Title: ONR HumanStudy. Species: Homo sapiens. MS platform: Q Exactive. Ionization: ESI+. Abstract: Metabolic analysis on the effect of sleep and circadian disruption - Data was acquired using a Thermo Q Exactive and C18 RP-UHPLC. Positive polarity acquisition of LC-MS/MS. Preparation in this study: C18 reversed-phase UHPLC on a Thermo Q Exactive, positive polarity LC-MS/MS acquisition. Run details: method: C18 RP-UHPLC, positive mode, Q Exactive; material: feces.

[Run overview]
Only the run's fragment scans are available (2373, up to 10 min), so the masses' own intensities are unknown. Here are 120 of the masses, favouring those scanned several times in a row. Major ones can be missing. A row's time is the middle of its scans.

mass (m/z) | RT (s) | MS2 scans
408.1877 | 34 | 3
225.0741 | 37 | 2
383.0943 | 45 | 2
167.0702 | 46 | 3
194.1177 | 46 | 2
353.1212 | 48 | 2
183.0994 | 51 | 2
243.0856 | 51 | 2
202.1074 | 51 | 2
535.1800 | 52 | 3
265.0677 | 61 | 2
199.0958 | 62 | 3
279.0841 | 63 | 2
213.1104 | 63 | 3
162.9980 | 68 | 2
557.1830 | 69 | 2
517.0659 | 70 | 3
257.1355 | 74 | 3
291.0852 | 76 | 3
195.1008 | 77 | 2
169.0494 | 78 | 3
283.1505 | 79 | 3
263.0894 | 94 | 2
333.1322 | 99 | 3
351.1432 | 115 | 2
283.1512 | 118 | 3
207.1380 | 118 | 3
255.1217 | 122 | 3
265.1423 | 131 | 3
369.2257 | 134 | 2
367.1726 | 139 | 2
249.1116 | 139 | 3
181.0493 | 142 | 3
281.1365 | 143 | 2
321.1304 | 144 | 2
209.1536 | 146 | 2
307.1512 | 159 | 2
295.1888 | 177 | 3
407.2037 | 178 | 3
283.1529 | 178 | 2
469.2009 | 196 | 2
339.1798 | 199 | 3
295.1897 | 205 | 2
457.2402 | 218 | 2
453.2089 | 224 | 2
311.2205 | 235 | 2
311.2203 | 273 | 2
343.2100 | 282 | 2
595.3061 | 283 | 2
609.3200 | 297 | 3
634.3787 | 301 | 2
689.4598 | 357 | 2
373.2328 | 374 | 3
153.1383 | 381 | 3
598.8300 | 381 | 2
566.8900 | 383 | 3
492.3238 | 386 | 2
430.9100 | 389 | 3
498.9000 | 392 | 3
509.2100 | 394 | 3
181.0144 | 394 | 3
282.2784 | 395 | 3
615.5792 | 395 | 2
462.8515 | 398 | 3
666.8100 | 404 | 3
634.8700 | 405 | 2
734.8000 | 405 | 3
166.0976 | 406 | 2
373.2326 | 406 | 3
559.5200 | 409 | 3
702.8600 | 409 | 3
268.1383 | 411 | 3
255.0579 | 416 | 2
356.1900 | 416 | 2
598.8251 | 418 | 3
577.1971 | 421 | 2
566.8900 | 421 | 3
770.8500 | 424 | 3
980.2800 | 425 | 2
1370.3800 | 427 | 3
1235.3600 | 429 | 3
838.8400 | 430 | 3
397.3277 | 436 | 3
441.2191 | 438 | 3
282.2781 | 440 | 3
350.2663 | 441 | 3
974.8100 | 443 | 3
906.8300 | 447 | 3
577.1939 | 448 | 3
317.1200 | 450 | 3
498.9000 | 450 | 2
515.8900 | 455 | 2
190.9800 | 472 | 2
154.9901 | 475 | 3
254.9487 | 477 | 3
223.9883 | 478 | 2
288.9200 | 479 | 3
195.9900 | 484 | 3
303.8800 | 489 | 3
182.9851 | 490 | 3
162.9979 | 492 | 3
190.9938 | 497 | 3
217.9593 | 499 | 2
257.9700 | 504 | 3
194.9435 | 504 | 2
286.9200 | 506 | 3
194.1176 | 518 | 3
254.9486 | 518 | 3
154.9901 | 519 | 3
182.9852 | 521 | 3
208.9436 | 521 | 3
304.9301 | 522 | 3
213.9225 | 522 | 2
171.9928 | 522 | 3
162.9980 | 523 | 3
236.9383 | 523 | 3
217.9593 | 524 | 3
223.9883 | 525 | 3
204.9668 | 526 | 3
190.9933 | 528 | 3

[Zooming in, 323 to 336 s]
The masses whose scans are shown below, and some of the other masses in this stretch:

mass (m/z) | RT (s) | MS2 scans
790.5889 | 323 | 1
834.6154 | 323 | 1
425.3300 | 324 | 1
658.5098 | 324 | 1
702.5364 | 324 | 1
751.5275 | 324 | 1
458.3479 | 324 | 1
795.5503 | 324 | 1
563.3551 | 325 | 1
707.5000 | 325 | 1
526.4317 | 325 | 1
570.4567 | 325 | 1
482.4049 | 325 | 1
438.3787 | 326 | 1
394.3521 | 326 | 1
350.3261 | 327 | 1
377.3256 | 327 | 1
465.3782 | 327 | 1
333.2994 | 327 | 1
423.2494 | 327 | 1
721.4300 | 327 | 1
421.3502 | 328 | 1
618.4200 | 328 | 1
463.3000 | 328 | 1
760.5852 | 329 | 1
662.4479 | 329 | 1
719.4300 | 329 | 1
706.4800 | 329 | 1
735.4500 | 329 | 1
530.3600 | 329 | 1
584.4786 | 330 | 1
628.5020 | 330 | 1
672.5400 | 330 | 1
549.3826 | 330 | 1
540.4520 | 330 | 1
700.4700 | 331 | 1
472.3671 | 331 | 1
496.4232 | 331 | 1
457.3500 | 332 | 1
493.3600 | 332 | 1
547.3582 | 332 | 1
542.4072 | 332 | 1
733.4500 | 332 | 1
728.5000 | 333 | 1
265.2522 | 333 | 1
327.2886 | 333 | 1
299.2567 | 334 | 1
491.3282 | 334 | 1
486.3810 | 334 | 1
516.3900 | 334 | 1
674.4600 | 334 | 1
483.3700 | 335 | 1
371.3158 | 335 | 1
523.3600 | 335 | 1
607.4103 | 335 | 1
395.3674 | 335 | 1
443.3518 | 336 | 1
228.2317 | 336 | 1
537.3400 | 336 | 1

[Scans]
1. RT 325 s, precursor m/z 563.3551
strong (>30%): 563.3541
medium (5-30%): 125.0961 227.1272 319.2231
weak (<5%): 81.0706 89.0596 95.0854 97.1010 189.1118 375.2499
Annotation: Likely formula C30H52O8 ([M+Na]+, ion C30H52NaO8+). Another ion of the same compound would help confirm this.
Annotated peaks:
81.0706 C6H9+
95.0854 C7H11+
97.1010 C7H13+
189.1118 C9H17O4+
319.2231 C18H32NaO3+
563.3541 C30H52NaO8+ (precursor)

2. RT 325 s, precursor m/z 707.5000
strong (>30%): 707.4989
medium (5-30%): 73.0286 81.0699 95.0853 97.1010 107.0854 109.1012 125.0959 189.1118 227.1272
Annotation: Ion formula probably C41H72O7P+. Another ion of the same compound would help confirm this.
Annotated peaks:
73.0286 C3H5O2+
81.0699 C6H9+
95.0853 C7H11+
97.1010 C7H13+
107.0854 C8H11+
109.1012 C8H13+
189.1118 C9H17O4+
227.1272 C12H19O4+
707.4989 C41H72O7P+ (precursor)

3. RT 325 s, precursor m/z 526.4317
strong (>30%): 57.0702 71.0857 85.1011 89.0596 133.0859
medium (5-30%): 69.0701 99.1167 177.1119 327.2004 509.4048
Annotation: [M+NH4]+ of C27H56O8; a weak lead is CCCCCCCCCCCCCOCCOCCOCCOCCOCCOCCOCCO or something close to it.
Annotated peaks:
57.0702 C4H9+
69.0701 C5H9+
71.0857 C5H11+
85.1011 C6H13+
99.1167 C7H15+
327.2004 C14H31O8+
509.4048 C27H57O8+

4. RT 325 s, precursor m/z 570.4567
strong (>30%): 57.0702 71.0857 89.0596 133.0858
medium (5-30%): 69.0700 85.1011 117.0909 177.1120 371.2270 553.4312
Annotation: [M+NH4]+ of C29H60O9; a weak lead is CCCCCCCCCCCCCOCCOCCOCCOCCOCCOCCOCCOCCO or something close to it.
Possible structures for C29H60O9 [M+NH4]+ (probability):
CCCCCCCCCCCCCOCCOCCOCCOCCOCCOCCOCCOCCO: 41%
CC(C)CCCCCCCCCCOCCOCCOCCOCCOCCOCCOCCOCCO: 10%
none of these: 49%
Annotated peaks:
57.0702 C4H9+
69.0700 C5H9+
71.0857 C5H11+
85.1011 C6H13+
89.0596 C4H9O2+
117.0909 C6H13O2+
133.0858 C6H13O3+
177.1120 C8H17O4+
371.2270 C16H35O9+
553.4312 C29H61O9+

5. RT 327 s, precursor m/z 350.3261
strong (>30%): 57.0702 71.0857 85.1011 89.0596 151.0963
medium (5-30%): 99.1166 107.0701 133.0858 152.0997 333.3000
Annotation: [M+NH4]+ of C19H40O4; a weak lead is 2-[2-(2-tridecoxyethoxy)ethoxy]ethanol, CCCCCCCCCCCCCOCCOCCOCCO or something close to it.
Annotated peaks:
57.0702 C4H9+
71.0857 C5H11+
85.1011 C6H13+
99.1166 C7H15+
107.0701 C4H11O3+
151.0963 C6H15O4+
333.3000 C19H41O4+

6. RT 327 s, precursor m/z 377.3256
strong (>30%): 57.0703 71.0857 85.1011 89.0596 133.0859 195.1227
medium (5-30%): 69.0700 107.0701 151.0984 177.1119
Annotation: [M+H]+ of C21H44O5; a weak lead is 2-[2-[2-(2-tridecoxyethoxy)ethoxy]ethoxy]ethanol, CCCCCCCCCCCCCOCCOCCOCCOCCO or something close to it.
Annotated peaks:
57.0703 C4H9+
69.0700 C5H9+
71.0857 C5H11+
85.1011 C6H13+
107.0701 C4H11O3+
195.1227 C8H19O5+

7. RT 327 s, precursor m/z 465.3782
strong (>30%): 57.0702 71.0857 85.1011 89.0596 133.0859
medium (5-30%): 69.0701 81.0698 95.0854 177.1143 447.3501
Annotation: Likely formula C25H52O7 ([M+H]+, ion C25H53O7+).
Annotated peaks:
57.0702 C4H9+
69.0701 C5H9+
71.0857 C5H11+
81.0698 C6H9+
85.1011 C6H13+
95.0854 C7H11+

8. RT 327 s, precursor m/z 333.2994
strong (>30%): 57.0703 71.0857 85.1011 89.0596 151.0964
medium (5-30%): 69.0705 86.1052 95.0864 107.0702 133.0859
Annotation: Elutes with scan 5, and the two masses fit one molecule, C19H40O4, as [M+NH4]+ there and [M+H]+ here. That would make the ion C19H41O4+.
Annotated peaks:
57.0703 C4H9+
69.0705 C5H9+
71.0857 C5H11+
85.1011 C6H13+
95.0864 C7H11+
107.0702 C4H11O3+
151.0964 C6H15O4+

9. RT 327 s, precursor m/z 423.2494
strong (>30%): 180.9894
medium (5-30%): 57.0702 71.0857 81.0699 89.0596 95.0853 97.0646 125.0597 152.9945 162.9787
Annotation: [M+H]+ of C20H39O7P; a weak lead is dibutyl 2-dibutoxyphosphorylbutanedioate, CCCCOC(=O)CC(C(=O)OCCCC)P(=O)(OCCCC)OCCCC or something close to it.
Possible structures for C20H39O7P [M+H]+ (probability):
dibutyl 2-dibutoxyphosphorylbutanedioate, CCCCOC(=O)CC(C(=O)OCCCC)P(=O)(OCCCC)OCCCC: 38%
(1,4-dioctoxy-1,4-dioxobutan-2-yl)phosphonic acid, CCCCCCCCOC(=O)CC(C(=O)OCCCCCCCC)P(=O)(O)O: 11%
2-dioctoxyphosphorylbutanedioic acid, CCCCCCCCOP(=O)(OCCCCCCCC)C(CC(=O)O)C(=O)O: 3%
none of these: 48%
Annotated peaks:
57.0702 C4H9+
71.0857 C5H11+
81.0699 C6H9+
89.0596 C4H9O2+
95.0853 C7H11+
97.0646 C6H9O+
125.0597 C7H9O2+
152.9945 C3H6O5P+
162.9787 C4H4O5P+
180.9894 C4H6O6P+

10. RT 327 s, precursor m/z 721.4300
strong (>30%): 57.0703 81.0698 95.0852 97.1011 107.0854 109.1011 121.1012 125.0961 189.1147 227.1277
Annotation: Fragments with one fitting formula: 109.1011 C8H13+, 107.0854 C8H11+, 97.1011 C7H13+, 81.0698 C6H9+, 57.0703 C4H9+. No confident formula. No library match.

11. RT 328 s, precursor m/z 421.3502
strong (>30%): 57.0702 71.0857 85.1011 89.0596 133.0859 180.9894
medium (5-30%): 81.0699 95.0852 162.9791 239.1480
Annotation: Likely formula C23H48O6 ([M+H]+, ion C23H49O6+).
Annotated peaks:
57.0702 C4H9+
71.0857 C5H11+
81.0699 C6H9+
85.1011 C6H13+
95.0852 C7H11+
239.1480 C10H23O6+

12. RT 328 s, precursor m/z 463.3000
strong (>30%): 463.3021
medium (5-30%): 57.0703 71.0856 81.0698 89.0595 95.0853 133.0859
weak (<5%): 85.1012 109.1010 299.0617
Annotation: Fragments with one fitting formula: 109.1010 C8H13+, 95.0853 C7H11+, 89.0595 C4H9O2+, 85.1012 C6H13+, 81.0698 C6H9+, 71.0856 C5H11+, 57.0703 C4H9+. No confident formula. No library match.

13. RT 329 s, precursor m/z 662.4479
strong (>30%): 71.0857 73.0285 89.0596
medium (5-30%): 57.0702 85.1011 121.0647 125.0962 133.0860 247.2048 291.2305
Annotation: Likely formula C34H60O11 ([M+NH4]+, ion C34H64NO11+).
Annotated peaks:
57.0702 C4H9+
71.0857 C5H11+
73.0285 C3H5O2+
85.1011 C6H13+
89.0596 C4H9O2+
121.0647 C8H9O+
133.0860 C6H13O3+
247.2048 C17H27O+
291.2305 C19H31O2+

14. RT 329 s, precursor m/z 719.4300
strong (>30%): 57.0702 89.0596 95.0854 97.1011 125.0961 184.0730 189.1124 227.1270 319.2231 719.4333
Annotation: Fragments with one fitting formula: 97.1011 C7H13+, 95.0854 C7H11+, 89.0596 C4H9O2+, 57.0702 C4H9+. No confident formula. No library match.

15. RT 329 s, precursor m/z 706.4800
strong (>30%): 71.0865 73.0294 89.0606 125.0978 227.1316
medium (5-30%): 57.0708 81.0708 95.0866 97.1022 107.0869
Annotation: Fragments with one fitting formula: 107.0869 C8H11+, 97.1022 C7H13+, 95.0866 C7H11+, 89.0606 C4H9O2+, 81.0708 C6H9+, 73.0294 C3H5O2+, 71.0865 C5H11+, 57.0708 C4H9+. No confident formula. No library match.

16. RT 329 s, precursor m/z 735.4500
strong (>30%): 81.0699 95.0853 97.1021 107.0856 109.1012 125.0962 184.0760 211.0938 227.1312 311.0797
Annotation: Fragments with one fitting formula: 109.1012 C8H13+, 107.0856 C8H11+, 97.1021 C7H13+, 95.0853 C7H11+, 81.0699 C6H9+. No confident formula. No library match.

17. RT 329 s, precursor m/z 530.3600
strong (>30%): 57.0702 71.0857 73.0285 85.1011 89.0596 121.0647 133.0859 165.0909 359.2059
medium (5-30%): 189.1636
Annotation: Fragments with one fitting formula: 89.0596 C4H9O2+, 85.1011 C6H13+, 73.0285 C3H5O2+, 71.0857 C5H11+, 57.0702 C4H9+. No confident formula. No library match.

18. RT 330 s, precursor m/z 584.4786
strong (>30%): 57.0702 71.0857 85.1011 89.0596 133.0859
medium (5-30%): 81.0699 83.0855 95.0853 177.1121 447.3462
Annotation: [M+NH4]+ of C30H62O9; a weak lead is CCCCCCCCCCCCCCOCCOCCOCCOCCOCCOCCOCCOCCO or something close to it. Class: Organooxygen compounds.
Annotated peaks:
57.0702 C4H9+
71.0857 C5H11+
81.0699 C6H9+
83.0855 C6H11+
85.1011 C6H13+
89.0596 C4H9O2+
95.0853 C7H11+
133.0859 C6H13O3+
177.1121 C8H17O4+

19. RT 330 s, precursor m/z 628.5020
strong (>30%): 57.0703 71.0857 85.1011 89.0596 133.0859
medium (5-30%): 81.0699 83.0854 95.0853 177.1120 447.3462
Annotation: Likely formula C32H66O10 ([M+NH4]+, ion C32H70NO10+).
Possible structures for C32H66O10 [M+NH4]+ (probability):
CCCCCCCCCCCCCCOCCOCCOCCOCCOCCOCCOCCOCCOCCO: 50%
none of these: 50%
Annotated peaks:
57.0703 C4H9+
71.0857 C5H11+
81.0699 C6H9+
83.0854 C6H11+
85.1011 C6H13+
89.0596 C4H9O2+
95.0853 C7H11+
133.0859 C6H13O3+
177.1120 C8H17O4+

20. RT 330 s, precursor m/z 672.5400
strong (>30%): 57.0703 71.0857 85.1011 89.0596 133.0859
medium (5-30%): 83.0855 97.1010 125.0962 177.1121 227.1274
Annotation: [M+NH4]+ of C38H70O8; a weak lead is CCCCCCCCCCCCCCCCCCc1ccc(OCCOCCOCCOCCOCCOCCOCCO)cc1 or something close to it.
Possible structures for C38H70O8 [M+NH4]+ (probability):
CCCCCCCCCCCCCCCCCCc1ccc(OCCOCCOCCOCCOCCOCCOCCO)cc1: 26%
CCCCCCCCCOCCOCCOCCOCCOCCOCCOCCOc1ccc(CCCCCCCCC)cc1 (in silico): 5%
none of these: 69%
Annotated peaks:
57.0703 C4H9+
71.0857 C5H11+
83.0855 C6H11+
85.1011 C6H13+
97.1010 C7H13+
227.1274 C12H19O4+

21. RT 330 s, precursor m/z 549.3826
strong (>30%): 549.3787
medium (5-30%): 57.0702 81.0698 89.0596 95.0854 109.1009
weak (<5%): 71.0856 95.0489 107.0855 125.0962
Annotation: Fragments with one fitting formula: 109.1009 C8H13+, 107.0855 C8H11+, 95.0854 C7H11+, 89.0596 C4H9O2+, 81.0698 C6H9+, 71.0856 C5H11+, 57.0702 C4H9+. Tentative formulas, best first: C32H53O7+ 0.14. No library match.

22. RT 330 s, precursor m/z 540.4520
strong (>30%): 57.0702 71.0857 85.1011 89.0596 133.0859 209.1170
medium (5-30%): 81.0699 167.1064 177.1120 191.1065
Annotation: Fragments with one fitting formula: 89.0596 C4H9O2+, 85.1011 C6H13+, 81.0699 C6H9+, 71.0857 C5H11+, 57.0702 C4H9+. No confident formula. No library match.

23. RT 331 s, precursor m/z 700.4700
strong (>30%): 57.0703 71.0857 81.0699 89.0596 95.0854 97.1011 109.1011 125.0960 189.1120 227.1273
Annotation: Fragments with one fitting formula: 109.1011 C8H13+, 97.1011 C7H13+, 95.0854 C7H11+, 89.0596 C4H9O2+, 81.0699 C6H9+, 71.0857 C5H11+, 57.0703 C4H9+. No confident formula. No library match.

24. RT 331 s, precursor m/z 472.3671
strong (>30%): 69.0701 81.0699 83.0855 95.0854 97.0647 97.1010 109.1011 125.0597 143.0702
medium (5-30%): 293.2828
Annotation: Likely formula C26H46O6 ([M+NH4]+, ion C26H50NO6+). A better scan would help confirm this.
Annotated peaks:
69.0701 C5H9+
81.0699 C6H9+
83.0855 C6H11+
95.0854 C7H11+
97.0647 C6H9O+
97.1010 C7H13+
109.1011 C8H13+
125.0597 C7H9O2+
143.0702 C7H11O3+
293.2828 C20H37O+

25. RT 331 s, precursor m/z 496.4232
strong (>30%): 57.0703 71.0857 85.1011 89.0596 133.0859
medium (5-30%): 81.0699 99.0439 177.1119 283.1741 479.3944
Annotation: [M+NH4]+ of C26H54O7; a weak lead is 3,6,9,12,15,18-Hexaoxadotriacontan-1-ol, CCCCCCCCCCCCCCOCCOCCOCCOCCOCCOCCO or something close to it.
Annotated peaks:
57.0703 C4H9+
71.0857 C5H11+
81.0699 C6H9+
85.1011 C6H13+
99.0439 C5H7O2+
283.1741 C12H27O7+
479.3944 C26H55O7+

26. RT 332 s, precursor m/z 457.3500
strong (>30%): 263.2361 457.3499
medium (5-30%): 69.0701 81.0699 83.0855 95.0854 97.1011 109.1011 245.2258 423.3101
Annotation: Ion formula probably C26H49O6+. Another ion of the same compound would help confirm this.
Annotated peaks:
69.0701 C5H9+
81.0699 C6H9+
83.0855 C6H11+
95.0854 C7H11+
97.1011 C7H13+
109.1011 C8H13+
245.2258 C18H29+
263.2361 C18H31O+
423.3101 C25H43O5+
457.3499 C26H49O6+ (precursor)

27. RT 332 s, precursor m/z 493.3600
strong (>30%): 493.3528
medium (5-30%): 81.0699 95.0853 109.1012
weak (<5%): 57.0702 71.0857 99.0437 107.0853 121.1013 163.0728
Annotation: Fragments with one fitting formula: 109.1012 C8H13+, 107.0853 C8H11+, 81.0699 C6H9+, 71.0857 C5H11+, 57.0702 C4H9+. No confident formula. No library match.

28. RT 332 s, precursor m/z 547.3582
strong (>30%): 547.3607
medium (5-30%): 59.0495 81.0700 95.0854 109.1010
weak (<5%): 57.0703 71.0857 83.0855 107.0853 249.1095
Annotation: Likely formula C30H52O7 ([M+Na]+, ion C30H52NaO7+).
Annotated peaks:
57.0703 C4H9+
59.0495 C3H7O+
71.0857 C5H11+
81.0700 C6H9+
83.0855 C6H11+
95.0854 C7H11+
107.0853 C8H11+
109.1010 C8H13+
249.1095 C12H18NaO4+
547.3607 C30H52NaO7+ (precursor)

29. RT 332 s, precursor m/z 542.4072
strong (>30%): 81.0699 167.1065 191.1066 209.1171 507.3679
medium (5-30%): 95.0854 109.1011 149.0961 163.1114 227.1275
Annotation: Ion formula probably C30H56NO7+. The call may need more than this one scan.
Possible structures for C30H52O7 [M+NH4]+ (probability):
C=C(C)C(=O)OCCOCCOCCOCCOC(=O)CCCCCCCC=CCC=CCCCCC (in silico): 11%
none of these: 89%
Annotated peaks:
81.0699 C6H9+
95.0854 C7H11+
109.1011 C8H13+
149.0961 C10H13O+
163.1114 C11H15O+
167.1065 C10H15O2+
191.1066 C12H15O2+
209.1171 C12H17O3+
227.1275 C12H19O4+
507.3679 C30H51O6+

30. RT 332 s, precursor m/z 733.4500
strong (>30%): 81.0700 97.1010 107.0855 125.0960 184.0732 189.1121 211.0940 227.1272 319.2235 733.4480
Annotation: Fragments with one fitting formula: 107.0855 C8H11+, 97.1010 C7H13+, 81.0700 C6H9+. No confident formula. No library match.

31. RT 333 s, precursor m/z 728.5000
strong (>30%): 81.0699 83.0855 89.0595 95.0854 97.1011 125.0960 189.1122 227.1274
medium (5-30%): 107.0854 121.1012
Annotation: Ion formula probably C39H70NO11+.
Annotated peaks:
81.0699 C6H9+
83.0855 C6H11+
95.0854 C7H11+
97.1011 C7H13+
107.0854 C8H11+
189.1122 C9H17O4+
227.1274 C12H19O4+

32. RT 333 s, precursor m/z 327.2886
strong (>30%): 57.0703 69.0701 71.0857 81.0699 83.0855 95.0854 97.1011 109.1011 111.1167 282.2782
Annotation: Likely formula C20H38O3 ([M+H]+, ion C20H39O3+).
Possible structures for C20H38O3 [M+H]+ (probability):
ethyl 8-(3-octyloxiran-2-yl)octanoate, CCCCCCCCC1OC1CCCCCCCC(=O)OCC: 15%
none of these: 85%
Annotated peaks:
57.0703 C4H9+
69.0701 C5H9+
71.0857 C5H11+
81.0699 C6H9+
83.0855 C6H11+
95.0854 C7H11+
97.1011 C7H13+
109.1011 C8H13+
111.1167 C8H15+

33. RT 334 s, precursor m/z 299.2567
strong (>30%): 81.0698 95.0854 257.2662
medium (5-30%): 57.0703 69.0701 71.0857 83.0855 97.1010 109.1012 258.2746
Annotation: Composition C18H35O3+; not identified further.
Possible structures (probability):
FA 18:1+1O, CCCCCCCCC1OC1CCCCCCCC(=O)O as [M+H]+: 11%
6,7-dihydroxyoctadecanoic acid, CCCCCCCCCCCC(O)C(O)CCCCC(=O)O as [M+H-H2O]+: 4%
2,12-dihydroxyoctadecanoic acid, CCCCCCC(O)CCCCCCCCCC(O)C(=O)O as [M+H-H2O]+: 4%
none of these: 81%
Annotated peaks:
57.0703 C4H9+
69.0701 C5H9+
71.0857 C5H11+
81.0698 C6H9+
83.0855 C6H11+
95.0854 C7H11+
97.1010 C7H13+
109.1012 C8H13+

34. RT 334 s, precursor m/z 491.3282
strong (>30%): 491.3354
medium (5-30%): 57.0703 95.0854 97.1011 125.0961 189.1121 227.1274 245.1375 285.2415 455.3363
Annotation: Fragments with one fitting formula: 97.1011 C7H13+, 95.0854 C7H11+, 57.0703 C4H9+. No confident formula. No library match.

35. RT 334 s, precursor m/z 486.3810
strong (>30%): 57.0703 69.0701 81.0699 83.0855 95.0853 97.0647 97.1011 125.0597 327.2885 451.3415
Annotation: Ion formula probably C27H52NO6+.
Annotated peaks:
57.0703 C4H9+
69.0701 C5H9+
81.0699 C6H9+
83.0855 C6H11+
95.0853 C7H11+
97.0647 C6H9O+
97.1011 C7H13+
125.0597 C7H9O2+
327.2885 C20H39O3+
451.3415 C27H47O5+

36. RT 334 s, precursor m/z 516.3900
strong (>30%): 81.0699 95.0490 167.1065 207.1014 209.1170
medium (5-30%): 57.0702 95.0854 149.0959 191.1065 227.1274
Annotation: Likely formula C28H50O7 ([M+NH4]+, ion C28H54NO7+). A better scan would help confirm this.
Annotated peaks:
57.0702 C4H9+
81.0699 C6H9+
95.0490 C6H7O+
95.0854 C7H11+
149.0959 C10H13O+
167.1065 C10H15O2+
191.1065 C12H15O2+
207.1014 C12H15O3+
209.1170 C12H17O3+
227.1274 C12H19O4+

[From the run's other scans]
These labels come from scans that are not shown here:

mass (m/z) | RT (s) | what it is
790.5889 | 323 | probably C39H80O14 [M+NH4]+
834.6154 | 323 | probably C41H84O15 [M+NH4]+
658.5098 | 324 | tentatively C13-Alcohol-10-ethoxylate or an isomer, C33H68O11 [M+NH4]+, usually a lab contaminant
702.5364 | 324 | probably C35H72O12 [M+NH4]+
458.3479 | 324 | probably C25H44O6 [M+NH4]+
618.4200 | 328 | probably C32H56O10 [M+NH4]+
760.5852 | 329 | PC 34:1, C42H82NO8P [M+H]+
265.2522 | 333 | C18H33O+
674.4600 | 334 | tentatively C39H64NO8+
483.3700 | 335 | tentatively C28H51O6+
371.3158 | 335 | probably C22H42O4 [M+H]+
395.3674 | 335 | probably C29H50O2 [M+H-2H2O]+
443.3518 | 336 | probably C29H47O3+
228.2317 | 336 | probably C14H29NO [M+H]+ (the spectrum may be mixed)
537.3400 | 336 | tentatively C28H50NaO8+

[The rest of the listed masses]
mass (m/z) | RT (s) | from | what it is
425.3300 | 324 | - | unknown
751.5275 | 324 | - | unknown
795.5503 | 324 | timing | probably [M+Na]+ of the molecule that gives 790.5889 (C39H80O14)
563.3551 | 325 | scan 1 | probably C30H52O8 [M+Na]+
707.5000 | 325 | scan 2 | tentatively C41H72O7P+
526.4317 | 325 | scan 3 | tentatively CCCCCCCCCCCCCOCCOCCOCCOCCOCCOCCOCCO or an isomer, C27H56O8 [M+NH4]+, usually a lab contaminant
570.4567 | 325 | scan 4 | tentatively CCCCCCCCCCCCCOCCOCCOCCOCCOCCOCCOCCOCCO or an isomer, C29H60O9 [M+NH4]+, usually a lab contaminant
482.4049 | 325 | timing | probably [M+NH4]+ of the molecule that gives 465.3782 (C25H52O7)
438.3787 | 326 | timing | probably [M+NH4]+ of the molecule that gives 421.3502 (C23H48O6)
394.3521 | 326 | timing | probably [M+NH4]+ of the molecule that gives 377.3256 (C21H44O5), usually a lab contaminant
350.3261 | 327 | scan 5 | tentatively 2-[2-(2-tridecoxyethoxy)ethoxy]ethanol or an isomer, C19H40O4 [M+NH4]+, usually a lab contaminant
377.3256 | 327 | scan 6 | tentatively 2-[2-[2-(2-tridecoxyethoxy)ethoxy]ethoxy]ethanol or an isomer, C21H44O5 [M+H]+, usually a lab contaminant
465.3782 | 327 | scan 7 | probably C25H52O7 [M+H]+
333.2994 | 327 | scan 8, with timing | probably [M+H]+ of the molecule that gives 350.3261 (tentatively 2-[2-(2-tridecoxyethoxy)ethoxy]ethanol or an isomer), usually a lab contaminant
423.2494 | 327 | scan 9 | tentatively dibutyl 2-dibutoxyphosphorylbutanedioate or an isomer, C20H39O7P [M+H]+, usually a lab contaminant
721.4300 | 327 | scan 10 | unknown
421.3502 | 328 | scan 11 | probably C23H48O6 [M+H]+
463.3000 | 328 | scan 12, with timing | probably [M+Na]+ of the molecule that gives 458.3479 (C25H44O6)
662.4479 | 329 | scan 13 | probably C34H60O11 [M+NH4]+
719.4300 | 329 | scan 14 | unknown
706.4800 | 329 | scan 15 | unknown
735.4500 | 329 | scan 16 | unknown
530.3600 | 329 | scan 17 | unknown
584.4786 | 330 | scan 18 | tentatively CCCCCCCCCCCCCCOCCOCCOCCOCCOCCOCCOCCOCCO or an isomer, C30H62O9 [M+NH4]+, usually a lab contaminant
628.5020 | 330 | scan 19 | probably C32H66O10 [M+NH4]+
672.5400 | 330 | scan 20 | tentatively CCCCCCCCCCCCCCCCCCc1ccc(OCCOCCOCCOCCOCCOCCOCCO)cc1 or an isomer, C38H70O8 [M+NH4]+, usually a lab contaminant
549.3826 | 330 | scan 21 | unknown
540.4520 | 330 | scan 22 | unknown
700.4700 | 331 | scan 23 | unknown
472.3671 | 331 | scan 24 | probably C26H46O6 [M+NH4]+
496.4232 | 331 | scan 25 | tentatively 3,6,9,12,15,18-Hexaoxadotriacontan-1-ol or an isomer, C26H54O7 [M+NH4]+, usually a lab contaminant
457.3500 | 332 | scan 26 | tentatively C26H49O6+
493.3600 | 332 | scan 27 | unknown
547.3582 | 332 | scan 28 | probably C30H52O7 [M+Na]+
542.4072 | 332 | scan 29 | tentatively C30H56NO7+
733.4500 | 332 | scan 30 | unknown
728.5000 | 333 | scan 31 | tentatively C39H70NO11+
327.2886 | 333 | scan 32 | probably C20H38O3 [M+H]+
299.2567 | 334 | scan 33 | C18H35O3+
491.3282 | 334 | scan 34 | unknown
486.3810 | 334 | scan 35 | tentatively C27H52NO6+
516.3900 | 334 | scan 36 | probably C28H50O7 [M+NH4]+
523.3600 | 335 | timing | probably [M+2Na-H]+ of the molecule that gives 496.4232 (tentatively 3,6,9,12,15,18-Hexaoxadotriacontan-1-ol or an isomer), usually a lab contaminant
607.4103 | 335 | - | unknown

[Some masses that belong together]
- At 323 s, 2 masses probably come from one molecule, C39H80O14: 790.5889 [M+NH4]+ and 795.5503 [M+Na]+.
- At 324 s, 2 masses probably come from one molecule, C25H44O6: 458.3479 [M+NH4]+ and 463.3000 [M+Na]+.
- At 327 s, 2 masses probably come from one molecule, tentatively 2-[2-(2-tridecoxyethoxy)ethoxy]ethanol or an isomer (C19H40O4), usually a lab contaminant: 350.3261 [M+NH4]+ and 333.2994 [M+H]+.
- At 327 s, 2 masses probably come from one molecule, tentatively 2-[2-[2-(2-tridecoxyethoxy)ethoxy]ethoxy]ethanol or an isomer (C21H44O5), usually a lab contaminant: 377.3256 [M+H]+ and 394.3521 [M+NH4]+.
- At 327 s, 2 masses probably come from one molecule, C25H52O7: 465.3782 [M+H]+ and 482.4049 [M+NH4]+.
- At 328 s, 2 masses probably come from one molecule, C23H48O6: 421.3502 [M+H]+ and 438.3787 [M+NH4]+.
- At 331 s, 2 masses probably come from one molecule, tentatively 3,6,9,12,15,18-Hexaoxadotriacontan-1-ol or an isomer (C26H54O7), usually a lab contaminant: 496.4232 [M+NH4]+ and 523.3600 [M+2Na-H]+.